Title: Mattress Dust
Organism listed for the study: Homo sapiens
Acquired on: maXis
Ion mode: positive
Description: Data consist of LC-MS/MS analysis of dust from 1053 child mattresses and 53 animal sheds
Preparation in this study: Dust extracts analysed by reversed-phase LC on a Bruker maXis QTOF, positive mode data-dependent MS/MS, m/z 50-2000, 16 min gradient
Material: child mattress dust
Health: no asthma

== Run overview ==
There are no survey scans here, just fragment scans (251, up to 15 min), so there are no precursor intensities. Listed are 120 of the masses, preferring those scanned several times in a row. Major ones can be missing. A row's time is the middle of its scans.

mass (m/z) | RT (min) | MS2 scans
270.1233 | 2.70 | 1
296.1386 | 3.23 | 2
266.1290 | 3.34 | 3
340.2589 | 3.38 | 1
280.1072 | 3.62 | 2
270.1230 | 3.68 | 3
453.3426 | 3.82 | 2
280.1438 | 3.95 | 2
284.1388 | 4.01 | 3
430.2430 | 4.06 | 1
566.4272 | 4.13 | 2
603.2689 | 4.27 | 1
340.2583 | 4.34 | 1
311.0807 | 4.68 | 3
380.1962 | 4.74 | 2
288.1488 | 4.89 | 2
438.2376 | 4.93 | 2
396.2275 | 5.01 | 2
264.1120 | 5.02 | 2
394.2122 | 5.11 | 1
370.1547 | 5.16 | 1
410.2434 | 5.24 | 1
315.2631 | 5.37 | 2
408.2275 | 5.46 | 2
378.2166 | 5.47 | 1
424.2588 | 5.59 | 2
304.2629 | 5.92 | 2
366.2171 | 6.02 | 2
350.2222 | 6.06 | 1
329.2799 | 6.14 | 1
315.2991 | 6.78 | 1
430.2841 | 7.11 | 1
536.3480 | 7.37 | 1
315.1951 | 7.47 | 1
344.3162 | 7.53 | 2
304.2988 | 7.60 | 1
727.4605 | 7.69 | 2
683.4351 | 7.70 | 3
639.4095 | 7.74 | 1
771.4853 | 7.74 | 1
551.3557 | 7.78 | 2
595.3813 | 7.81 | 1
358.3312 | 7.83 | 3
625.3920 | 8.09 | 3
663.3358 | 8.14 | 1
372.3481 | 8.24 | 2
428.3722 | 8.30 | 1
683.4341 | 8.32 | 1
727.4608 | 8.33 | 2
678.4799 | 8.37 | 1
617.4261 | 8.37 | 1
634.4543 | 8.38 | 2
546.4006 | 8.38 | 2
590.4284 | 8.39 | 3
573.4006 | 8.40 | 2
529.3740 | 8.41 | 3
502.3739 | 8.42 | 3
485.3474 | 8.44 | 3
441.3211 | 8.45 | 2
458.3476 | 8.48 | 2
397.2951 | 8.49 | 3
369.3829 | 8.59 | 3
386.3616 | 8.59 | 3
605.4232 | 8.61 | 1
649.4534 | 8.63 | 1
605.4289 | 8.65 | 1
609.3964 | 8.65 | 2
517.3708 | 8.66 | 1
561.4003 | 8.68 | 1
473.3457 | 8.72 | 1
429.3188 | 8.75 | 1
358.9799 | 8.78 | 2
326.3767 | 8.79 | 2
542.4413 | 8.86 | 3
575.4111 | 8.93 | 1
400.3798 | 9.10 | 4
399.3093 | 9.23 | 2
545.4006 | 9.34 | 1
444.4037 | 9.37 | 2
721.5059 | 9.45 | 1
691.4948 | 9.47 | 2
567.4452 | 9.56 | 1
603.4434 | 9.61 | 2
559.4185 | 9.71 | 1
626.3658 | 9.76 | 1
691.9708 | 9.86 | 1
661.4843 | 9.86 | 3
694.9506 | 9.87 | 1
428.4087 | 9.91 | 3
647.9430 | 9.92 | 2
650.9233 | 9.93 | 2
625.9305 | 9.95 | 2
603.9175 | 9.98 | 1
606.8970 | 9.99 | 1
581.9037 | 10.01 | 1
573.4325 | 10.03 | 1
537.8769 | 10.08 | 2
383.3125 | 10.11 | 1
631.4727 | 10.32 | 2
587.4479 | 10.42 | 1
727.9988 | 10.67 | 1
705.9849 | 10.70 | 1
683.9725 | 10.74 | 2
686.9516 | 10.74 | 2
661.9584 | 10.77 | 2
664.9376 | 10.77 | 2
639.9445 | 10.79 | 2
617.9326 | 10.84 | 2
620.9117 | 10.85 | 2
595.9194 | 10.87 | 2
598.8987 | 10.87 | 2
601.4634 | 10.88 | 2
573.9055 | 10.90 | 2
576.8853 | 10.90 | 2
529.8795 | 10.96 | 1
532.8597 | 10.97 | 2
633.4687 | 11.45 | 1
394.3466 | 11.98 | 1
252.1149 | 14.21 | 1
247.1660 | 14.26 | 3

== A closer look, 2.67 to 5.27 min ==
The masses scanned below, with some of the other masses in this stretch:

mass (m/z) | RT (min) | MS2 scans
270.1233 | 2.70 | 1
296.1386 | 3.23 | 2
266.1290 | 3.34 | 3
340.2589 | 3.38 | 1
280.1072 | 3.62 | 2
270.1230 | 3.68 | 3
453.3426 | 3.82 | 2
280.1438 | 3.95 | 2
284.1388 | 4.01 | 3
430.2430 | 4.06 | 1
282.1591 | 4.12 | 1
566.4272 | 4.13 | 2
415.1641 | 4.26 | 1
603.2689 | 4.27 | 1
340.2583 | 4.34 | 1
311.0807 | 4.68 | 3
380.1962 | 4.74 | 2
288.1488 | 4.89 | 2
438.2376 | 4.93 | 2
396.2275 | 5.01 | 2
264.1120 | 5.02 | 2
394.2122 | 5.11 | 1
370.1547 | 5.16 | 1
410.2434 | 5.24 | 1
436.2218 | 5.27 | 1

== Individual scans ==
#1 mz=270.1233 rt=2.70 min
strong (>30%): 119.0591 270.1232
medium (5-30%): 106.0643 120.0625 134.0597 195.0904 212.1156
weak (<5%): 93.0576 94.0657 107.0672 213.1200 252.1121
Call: Likely formula C15H15N3O2 ([M+H]+, ion C15H16N3O2+).
Peak formulas, by exact mass: 94.0657 C6H8N+ | 106.0643 C7H8N+ | 119.0591 C7H7N2+ | 134.0597 C8H8NO+ | 195.0904 C13H11N2+ | 212.1156 C13H14N3+ | 252.1121 C15H14N3O+ | 270.1232 precursor

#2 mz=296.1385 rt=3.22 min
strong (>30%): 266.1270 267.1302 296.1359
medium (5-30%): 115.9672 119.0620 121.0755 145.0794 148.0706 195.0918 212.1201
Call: Ion formula probably C17H18N3O2+.
Peak formulas, by exact mass: 119.0620 C7H7N2+ | 121.0755 C7H9N2+ | 195.0918 C13H11N2+ | 266.1270 C16H16N3O+ | 296.1359 precursor

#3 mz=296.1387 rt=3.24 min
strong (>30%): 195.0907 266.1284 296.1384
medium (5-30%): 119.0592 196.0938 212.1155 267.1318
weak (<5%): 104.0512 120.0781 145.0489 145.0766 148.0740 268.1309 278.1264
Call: Ion formula probably C17H18N3O2+.
Peak formulas, by exact mass: 119.0592 C7H7N2+ | 120.0781 C3H10N3O2+ | 148.0740 C9H10NO+ | 195.0907 C13H11N2+ | 266.1284 C16H16N3O+ | 296.1384 precursor

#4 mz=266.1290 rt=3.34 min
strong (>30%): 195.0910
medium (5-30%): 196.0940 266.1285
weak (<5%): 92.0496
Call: Likely formula C16H15N3O ([M+H]+, ion C16H16N3O+).
Peak formulas, by exact mass: 195.0910 C13H11N2+ | 266.1285 precursor

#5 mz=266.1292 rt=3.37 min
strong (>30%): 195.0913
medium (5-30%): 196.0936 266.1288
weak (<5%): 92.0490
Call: Likely formula C16H15N3O ([M+H]+, ion C16H16N3O+).
Peak formulas, by exact mass: 195.0913 C13H11N2+ | 266.1288 precursor

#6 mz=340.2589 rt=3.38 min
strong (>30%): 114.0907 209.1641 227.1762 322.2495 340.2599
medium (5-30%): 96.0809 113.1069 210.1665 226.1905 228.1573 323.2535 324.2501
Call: [M+H]+ of C18H33N3O3; best candidate, uncertain: O=C1CCCCCNC(=O)CCCCCNC(=O)CCCCCN1. Class: Lactams.
Structure candidates for C18H33N3O3 [M+H]+, most likely first: 0.61 O=C1CCCCCNC(=O)CCCCCNC(=O)CCCCCN1 | 0.39 not listed
Peak formulas, by exact mass: 96.0809 C6H10N+ | 113.1069 C6H13N2+ | 114.0907 C6H12NO+ | 209.1641 C12H21N2O+ | 226.1905 C12H24N3O+ | 227.1762 C12H23N2O2+ | 228.1573 C12H22NO3+ | 322.2495 C18H32N3O2+ | 340.2599 precursor

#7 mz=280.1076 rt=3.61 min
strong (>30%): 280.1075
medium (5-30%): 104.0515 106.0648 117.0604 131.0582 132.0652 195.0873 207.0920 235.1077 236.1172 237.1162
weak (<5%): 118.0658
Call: Neutral losses: CO2 to 236.1172. Fragments with one fitting formula: 132.0652 C5H10NO3+. No confident formula. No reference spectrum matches.

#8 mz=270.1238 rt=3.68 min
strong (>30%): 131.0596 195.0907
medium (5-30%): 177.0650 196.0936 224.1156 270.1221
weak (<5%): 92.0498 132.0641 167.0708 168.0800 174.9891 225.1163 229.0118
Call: Likely formula C15H15N3O2 ([M+H]+, ion C15H16N3O2+).
Structure candidates for C15H15N3O2 [M+H]+, most likely first: 0.43 2-(dianilinomethylideneamino)acetic acid, O=C(O)CN=C(Nc1ccccc1)Nc1ccccc1 | 0.57 not listed
Peak formulas, by exact mass: 131.0596 C8H7N2+ | 177.0650 C9H9N2O2+ | 195.0907 C13H11N2+ | 224.1156 C14H14N3+ | 270.1221 precursor

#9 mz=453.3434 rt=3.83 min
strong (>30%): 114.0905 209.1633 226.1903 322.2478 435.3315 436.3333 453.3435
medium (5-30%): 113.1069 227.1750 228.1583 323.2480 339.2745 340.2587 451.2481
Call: Ion formula C24H45N4O4+; adduct and structure open. Class: Lactams.
Peak formulas, by exact mass: 113.1069 C6H13N2+ | 114.0905 C6H12NO+ | 209.1633 C12H21N2O+ | 226.1903 C12H24N3O+ | 227.1750 C12H23N2O2+ | 228.1583 C12H22NO3+ | 322.2478 C18H32N3O2+ | 323.2480 C22H31N2+ | 339.2745 C18H35N4O2+ | 340.2587 C18H34N3O3+ | 435.3315 C24H43N4O3+ | 453.3435 precursor

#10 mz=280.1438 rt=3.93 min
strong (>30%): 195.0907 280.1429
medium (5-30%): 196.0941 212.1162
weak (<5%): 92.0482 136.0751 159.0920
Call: Likely formula C17H17N3O ([M+H]+, ion C17H18N3O+).
Structure candidates for C17H17N3O [M+H]+, most likely first: 0.22 CN1CCN2c3ncccc3Cc3ccccc3C2C1=O | 0.78 not listed
Peak formulas, by exact mass: 195.0907 C13H11N2+ | 212.1162 C13H14N3+ | 280.1429 precursor

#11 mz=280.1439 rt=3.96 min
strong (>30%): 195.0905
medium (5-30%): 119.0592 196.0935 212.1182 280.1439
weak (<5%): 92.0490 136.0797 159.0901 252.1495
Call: Likely formula C17H17N3O ([M+H]+, ion C17H18N3O+).
Structure candidates for C17H17N3O [M+H]+, most likely first: 0.22 CN1CCN2c3ncccc3Cc3ccccc3C2C1=O | 0.78 not listed
Peak formulas, by exact mass: 119.0592 C7H7N2+ | 195.0905 C13H11N2+ | 212.1182 C13H14N3+ | 280.1439 precursor

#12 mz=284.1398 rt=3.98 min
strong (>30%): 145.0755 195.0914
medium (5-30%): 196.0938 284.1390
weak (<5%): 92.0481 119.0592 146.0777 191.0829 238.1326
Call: Likely formula C16H17N3O2 ([M+H]+, ion C16H18N3O2+). Class: Carboxylic acids and derivatives.
Structure candidates for C16H17N3O2 [M+H]+, most likely first: 0.20 CC(N=C(Nc1ccccc1)Nc1ccccc1)C(=O)O (in silico) | 0.80 not listed
Peak formulas, by exact mass: 145.0755 C9H9N2+ | 195.0914 C13H11N2+ | 284.1390 precursor

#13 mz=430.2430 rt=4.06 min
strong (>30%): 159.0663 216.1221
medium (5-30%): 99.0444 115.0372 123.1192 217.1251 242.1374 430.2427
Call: [M+H]+ of C21H35NO8, probably COC(=O)CCC(=O)OCCN1C(C)(C)CC(OC(=O)CCC(=O)OC)CC1(C)C. Class: Carboxylic acids and derivatives.
Structure candidates for C21H35NO8 [M+H]+, most likely first: 0.78 COC(=O)CCC(=O)OCCN1C(C)(C)CC(OC(=O)CCC(=O)OC)CC1(C)C | 0.22 not listed
Peak formulas, by exact mass: 99.0444 C5H7O2+ | 115.0372 C5H7O3+ | 159.0663 C7H11O4+ | 216.1221 C10H18NO4+ | 242.1374 C12H20NO4+ | 430.2427 precursor

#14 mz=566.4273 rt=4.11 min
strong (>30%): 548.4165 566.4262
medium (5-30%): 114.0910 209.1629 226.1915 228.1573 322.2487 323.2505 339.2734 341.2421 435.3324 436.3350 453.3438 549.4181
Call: Likely formula C30H55N5O5 ([M+H]+, ion C30H56N5O5+).
Structure candidates for C30H55N5O5 [M+H]+, most likely first: 0.45 O=C1CCCCCNC(=O)CCCCCNC(=O)CCCCCNC(=O)CCCCCNC(=O)CCCCCN1 | 0.55 not listed
Peak formulas, by exact mass: 114.0910 C6H12NO+ | 226.1915 C12H24N3O+ | 228.1573 C12H22NO3+ | 322.2487 C18H32N3O2+ | 339.2734 C18H35N4O2+ | 341.2421 C18H33N2O4+ | 548.4165 C30H54N5O4+ | 566.4262 precursor

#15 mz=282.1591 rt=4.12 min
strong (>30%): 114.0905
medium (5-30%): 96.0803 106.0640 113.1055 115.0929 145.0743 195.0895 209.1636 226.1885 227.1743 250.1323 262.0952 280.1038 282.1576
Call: Neutral losses: CH4O to 250.1323. Fragments with one fitting formula: 113.1055 C6H13N2+. No confident formula. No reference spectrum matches.

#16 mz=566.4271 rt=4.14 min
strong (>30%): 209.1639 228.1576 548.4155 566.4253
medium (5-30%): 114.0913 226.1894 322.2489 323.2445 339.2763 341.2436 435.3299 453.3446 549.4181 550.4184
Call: Likely formula C30H55N5O5 ([M+H]+, ion C30H56N5O5+). A better scan would help confirm this.
Structure candidates for C30H55N5O5 [M+H]+, most likely first: 0.32 O=C1CCCCCNC(=O)CCCCCNC(=O)CCCCCNC(=O)CCCCCNC(=O)CCCCCN1 | 0.68 not listed
Peak formulas, by exact mass: 114.0913 C6H12NO+ | 209.1639 C12H21N2O+ | 226.1894 C12H24N3O+ | 228.1576 C12H22NO3+ | 322.2489 C18H32N3O2+ | 323.2445 C17H31N4O2+ | 339.2763 C18H35N4O2+ | 341.2436 C18H33N2O4+ | 435.3299 C24H43N4O3+ | 548.4155 C30H54N5O4+ | 566.4253 precursor

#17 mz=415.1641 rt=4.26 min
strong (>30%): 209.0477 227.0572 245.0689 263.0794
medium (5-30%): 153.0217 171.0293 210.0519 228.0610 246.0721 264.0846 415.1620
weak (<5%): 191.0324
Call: Candidate ion formulas, none certain: C17H27N4O6S+, score 0.08. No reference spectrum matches.

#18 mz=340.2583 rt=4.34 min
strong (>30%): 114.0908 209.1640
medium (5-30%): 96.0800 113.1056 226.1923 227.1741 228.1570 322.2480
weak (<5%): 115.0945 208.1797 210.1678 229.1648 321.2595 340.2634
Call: [M+H]+ of C18H33N3O3; a weak lead is O=C1CCCCCNC(=O)CCCCCNC(=O)CCCCCN1 or something close to it. Class: Lactams.
Structure candidates for C18H33N3O3 [M+H]+, most likely first: 0.42 O=C1CCCCCNC(=O)CCCCCNC(=O)CCCCCN1 | 0.58 not listed
Peak formulas, by exact mass: 96.0800 C6H10N+ | 113.1056 C6H13N2+ | 114.0908 C6H12NO+ | 208.1797 C12H22N3+ | 209.1640 C12H21N2O+ | 226.1923 C12H24N3O+ | 227.1741 C12H23N2O2+ | 228.1570 C12H22NO3+ | 322.2480 C18H32N3O2+

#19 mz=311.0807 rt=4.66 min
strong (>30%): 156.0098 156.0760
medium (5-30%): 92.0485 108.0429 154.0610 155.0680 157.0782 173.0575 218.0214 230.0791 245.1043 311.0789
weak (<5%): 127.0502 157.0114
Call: [M+H]+ of C12H14N4O4S, probably Sulfadimethoxine, COc1cc(NS(=O)(=O)c2ccc(N)cc2)nc(OC)n1. Class: Benzene and substituted derivatives.
Structure candidates for C12H14N4O4S [M+H]+, most likely first: 0.79 Sulfadimethoxine, COc1cc(NS(=O)(=O)c2ccc(N)cc2)nc(OC)n1 | 0.09 sulphamoprine, COc1cc(OC)nc(NS(=O)(=O)c2ccc(N)cc2)n1 | 0.05 Sulfadoxine, COc1ncnc(NS(=O)(=O)c2ccc(N)cc2)c1OC | 0.07 not listed
Peak formulas, by exact mass: 92.0485 C6H6N+ | 127.0502 C5H7N2O2+ | 154.0610 C6H8N3O2+ | 156.0760 C6H10N3O2+ | 245.1043 C12H13N4O2+ | 311.0789 precursor

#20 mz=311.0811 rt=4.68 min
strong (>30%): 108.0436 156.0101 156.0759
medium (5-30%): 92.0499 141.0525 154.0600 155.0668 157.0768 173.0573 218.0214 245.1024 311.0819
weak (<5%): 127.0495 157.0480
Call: [M+H]+ of C12H14N4O4S, probably Sulfadimethoxine, COc1cc(NS(=O)(=O)c2ccc(N)cc2)nc(OC)n1. Class: Benzene and substituted derivatives.
Structure candidates for C12H14N4O4S [M+H]+, most likely first: 0.78 Sulfadimethoxine, COc1cc(NS(=O)(=O)c2ccc(N)cc2)nc(OC)n1 | 0.09 sulphamoprine, COc1cc(OC)nc(NS(=O)(=O)c2ccc(N)cc2)n1 | 0.05 Sulfadoxine, COc1ncnc(NS(=O)(=O)c2ccc(N)cc2)c1OC | 0.08 not listed
Peak formulas, by exact mass: 92.0499 C6H6N+ | 108.0436 C6H6NO+ | 127.0495 C5H7N2O2+ | 154.0600 C6H8N3O2+ | 156.0759 C6H10N3O2+ | 173.0573 C6H9N2O4+ | 245.1024 C12H13N4O2+ | 311.0819 precursor

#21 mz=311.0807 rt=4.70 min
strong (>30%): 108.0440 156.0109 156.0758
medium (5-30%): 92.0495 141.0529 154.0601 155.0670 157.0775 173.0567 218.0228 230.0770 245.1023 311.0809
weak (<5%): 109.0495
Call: [M+H]+ of C12H14N4O4S, probably Sulfadimethoxine, COc1cc(NS(=O)(=O)c2ccc(N)cc2)nc(OC)n1. Class: Benzene and substituted derivatives.
Structure candidates for C12H14N4O4S [M+H]+, most likely first: 0.79 Sulfadimethoxine, COc1cc(NS(=O)(=O)c2ccc(N)cc2)nc(OC)n1 | 0.09 sulphamoprine, COc1cc(OC)nc(NS(=O)(=O)c2ccc(N)cc2)n1 | 0.05 Sulfadoxine, COc1ncnc(NS(=O)(=O)c2ccc(N)cc2)c1OC | 0.07 not listed
Peak formulas, by exact mass: 92.0495 C6H6N+ | 108.0440 C6H6NO+ | 154.0601 C6H8N3O2+ | 156.0109 C6H6NO2S+ | 156.0758 C6H10N3O2+ | 173.0567 C6H9N2O4+ | 218.0228 C6H8N3O4S+ | 245.1023 C12H13N4O2+ | 311.0809 precursor

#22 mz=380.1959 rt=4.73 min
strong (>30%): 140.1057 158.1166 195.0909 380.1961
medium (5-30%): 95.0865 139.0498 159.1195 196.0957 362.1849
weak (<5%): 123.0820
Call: Neutral losses: H2O to 362.1849. Candidate ion formulas, none certain: C22H26N3O3+, score 0.80. If right, neutral C22H25N3O3, [M+H]+. Under C22H26N3O3+: fragments: 362.1849 C22H24N3O2+, 195.0909 C13H11N2+, 158.1166 C8H16NO2+, 140.1057 C8H14NO+, 139.0498 C6H7N2O2+, 123.0820 C8H11O+, 95.0865 C7H11+. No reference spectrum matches.

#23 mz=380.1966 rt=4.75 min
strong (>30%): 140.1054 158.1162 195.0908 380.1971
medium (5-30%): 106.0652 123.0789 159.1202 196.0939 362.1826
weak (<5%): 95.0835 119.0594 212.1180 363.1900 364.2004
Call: No confident formula. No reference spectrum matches.

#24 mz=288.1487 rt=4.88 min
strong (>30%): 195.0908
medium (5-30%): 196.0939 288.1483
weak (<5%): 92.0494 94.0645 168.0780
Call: [M+H]+ of C19H17N3; best candidate, uncertain: Triphenylguanidine, c1ccc(N=C(Nc2ccccc2)Nc2ccccc2)cc1. Class: Benzene and substituted derivatives.
Structure candidates for C19H17N3 [M+H]+, most likely first: 0.65 Triphenylguanidine, c1ccc(N=C(Nc2ccccc2)Nc2ccccc2)cc1 | 0.35 not listed
Peak formulas, by exact mass: 92.0494 C6H6N+ | 195.0908 C13H11N2+ | 288.1483 precursor

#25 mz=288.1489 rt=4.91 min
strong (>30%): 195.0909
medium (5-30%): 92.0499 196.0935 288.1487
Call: [M+H]+ of C19H17N3; best candidate, uncertain: Triphenylguanidine, c1ccc(N=C(Nc2ccccc2)Nc2ccccc2)cc1. Class: Benzene and substituted derivatives.
Structure candidates for C19H17N3 [M+H]+, most likely first: 0.65 Triphenylguanidine, c1ccc(N=C(Nc2ccccc2)Nc2ccccc2)cc1 | 0.35 not listed
Peak formulas, by exact mass: 92.0499 C6H6N+ | 195.0909 C13H11N2+ | 288.1487 precursor

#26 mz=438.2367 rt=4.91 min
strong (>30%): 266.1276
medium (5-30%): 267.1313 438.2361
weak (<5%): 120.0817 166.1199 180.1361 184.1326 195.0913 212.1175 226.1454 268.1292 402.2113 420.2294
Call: Candidate ion formulas, none certain: C25H32N3O4+, score 0.46; C23H33N3NaO4+, score 0.10. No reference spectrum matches.

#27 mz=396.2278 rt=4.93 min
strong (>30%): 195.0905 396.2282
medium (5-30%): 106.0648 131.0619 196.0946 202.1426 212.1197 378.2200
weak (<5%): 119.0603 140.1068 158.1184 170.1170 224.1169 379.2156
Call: Ion formula probably C23H30N3O3+.
Peak formulas, by exact mass: 106.0648 C7H8N+ | 119.0603 C7H7N2+ | 131.0619 C8H7N2+ | 140.1068 C8H14NO+ | 158.1184 C8H16NO2+ | 170.1170 C9H16NO2+ | 195.0905 C13H11N2+ | 202.1426 C10H20NO3+ | 224.1169 C14H14N3+ | 378.2200 C23H28N3O2+ | 396.2282 precursor

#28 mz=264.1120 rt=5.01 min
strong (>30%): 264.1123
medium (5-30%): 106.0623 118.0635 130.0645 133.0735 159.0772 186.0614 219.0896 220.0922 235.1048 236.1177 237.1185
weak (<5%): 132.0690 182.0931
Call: Likely formula C16H13N3O ([M+H]+, ion C16H14N3O+).
Peak formulas, by exact mass: 118.0635 C8H8N+ | 130.0645 C9H8N+ | 219.0896 C15H11N2+ | 236.1177 C15H14N3+ | 264.1123 precursor

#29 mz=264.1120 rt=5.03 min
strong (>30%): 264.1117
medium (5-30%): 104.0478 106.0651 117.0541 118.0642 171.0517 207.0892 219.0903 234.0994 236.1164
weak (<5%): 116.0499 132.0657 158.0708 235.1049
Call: Likely formula C16H13N3O ([M+H]+, ion C16H14N3O+).
Peak formulas, by exact mass: 104.0478 C7H6N+ | 106.0651 C7H8N+ | 116.0499 C8H6N+ | 118.0642 C8H8N+ | 158.0708 C9H8N3+ | 207.0892 C14H11N2+ | 219.0903 C15H11N2+ | 236.1164 C15H14N3+ | 264.1117 precursor

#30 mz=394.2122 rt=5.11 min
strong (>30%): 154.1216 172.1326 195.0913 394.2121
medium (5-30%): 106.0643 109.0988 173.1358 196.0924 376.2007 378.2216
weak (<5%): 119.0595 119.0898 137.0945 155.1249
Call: Likely formula C23H27N3O3 ([M+H]+, ion C23H28N3O3+).
Structure candidates for C23H27N3O3 [M+H]+, most likely first: 0.44 CC(C)CCC1(C(=O)NC(=Nc2ccccc2)Nc2ccccc2)CCOC1=O | 0.56 not listed
Peak formulas, by exact mass: 106.0643 C7H8N+ | 119.0595 C7H7N2+ | 154.1216 C9H16NO+ | 172.1326 C9H18NO2+ | 195.0913 C13H11N2+ | 376.2007 C23H26N3O2+ | 394.2121 precursor

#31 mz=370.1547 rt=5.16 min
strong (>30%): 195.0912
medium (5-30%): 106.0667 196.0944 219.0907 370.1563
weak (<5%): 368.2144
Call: Candidate ion formulas, none certain: C21H25NO3P+, score 0.16. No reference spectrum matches.

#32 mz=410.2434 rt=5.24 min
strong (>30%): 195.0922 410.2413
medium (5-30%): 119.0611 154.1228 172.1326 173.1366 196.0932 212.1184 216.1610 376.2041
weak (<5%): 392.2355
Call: Neutral losses: H2O to 392.2355. Candidate ion formulas, none certain: C21H36N3O3S+, score 0.16. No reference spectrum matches.

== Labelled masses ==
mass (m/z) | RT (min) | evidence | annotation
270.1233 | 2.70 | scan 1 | probably C15H15N3O2 [M+H]+
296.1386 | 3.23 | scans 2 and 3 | tentatively C17H18N3O2+
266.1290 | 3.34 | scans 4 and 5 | probably C16H15N3O [M+H]+
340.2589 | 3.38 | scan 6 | tentatively O=C1CCCCCNC(=O)CCCCCNC(=O)CCCCCN1, C18H33N3O3 [M+H]+, usually a lab contaminant
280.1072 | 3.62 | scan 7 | unknown
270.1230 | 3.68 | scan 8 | probably C15H15N3O2 [M+H]+
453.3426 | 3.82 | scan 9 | C24H45N4O4+
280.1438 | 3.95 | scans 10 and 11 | probably C17H17N3O [M+H]+
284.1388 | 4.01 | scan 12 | probably C16H17N3O2 [M+H]+
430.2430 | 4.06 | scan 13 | likely COC(=O)CCC(=O)OCCN1C(C)(C)CC(OC(=O)CCC(=O)OC)CC1(C)C, C21H35NO8 [M+H]+, usually a lab contaminant
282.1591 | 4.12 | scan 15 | unknown
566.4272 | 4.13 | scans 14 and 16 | probably C30H55N5O5 [M+H]+
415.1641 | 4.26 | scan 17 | unknown
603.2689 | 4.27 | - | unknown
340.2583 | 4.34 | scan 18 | tentatively O=C1CCCCCNC(=O)CCCCCNC(=O)CCCCCN1 or an isomer, C18H33N3O3 [M+H]+, usually a lab contaminant
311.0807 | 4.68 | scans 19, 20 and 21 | likely Sulfadimethoxine, C12H14N4O4S [M+H]+, often an added standard
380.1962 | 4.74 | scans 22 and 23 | unknown
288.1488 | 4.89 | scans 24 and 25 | tentatively Triphenylguanidine, C19H17N3 [M+H]+, usually a lab contaminant
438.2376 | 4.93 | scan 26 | unknown
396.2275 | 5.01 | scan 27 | tentatively C23H30N3O3+
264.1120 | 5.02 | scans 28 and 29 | probably C16H13N3O [M+H]+
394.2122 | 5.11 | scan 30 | probably C23H27N3O3 [M+H]+
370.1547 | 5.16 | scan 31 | unknown
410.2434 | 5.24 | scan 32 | unknown
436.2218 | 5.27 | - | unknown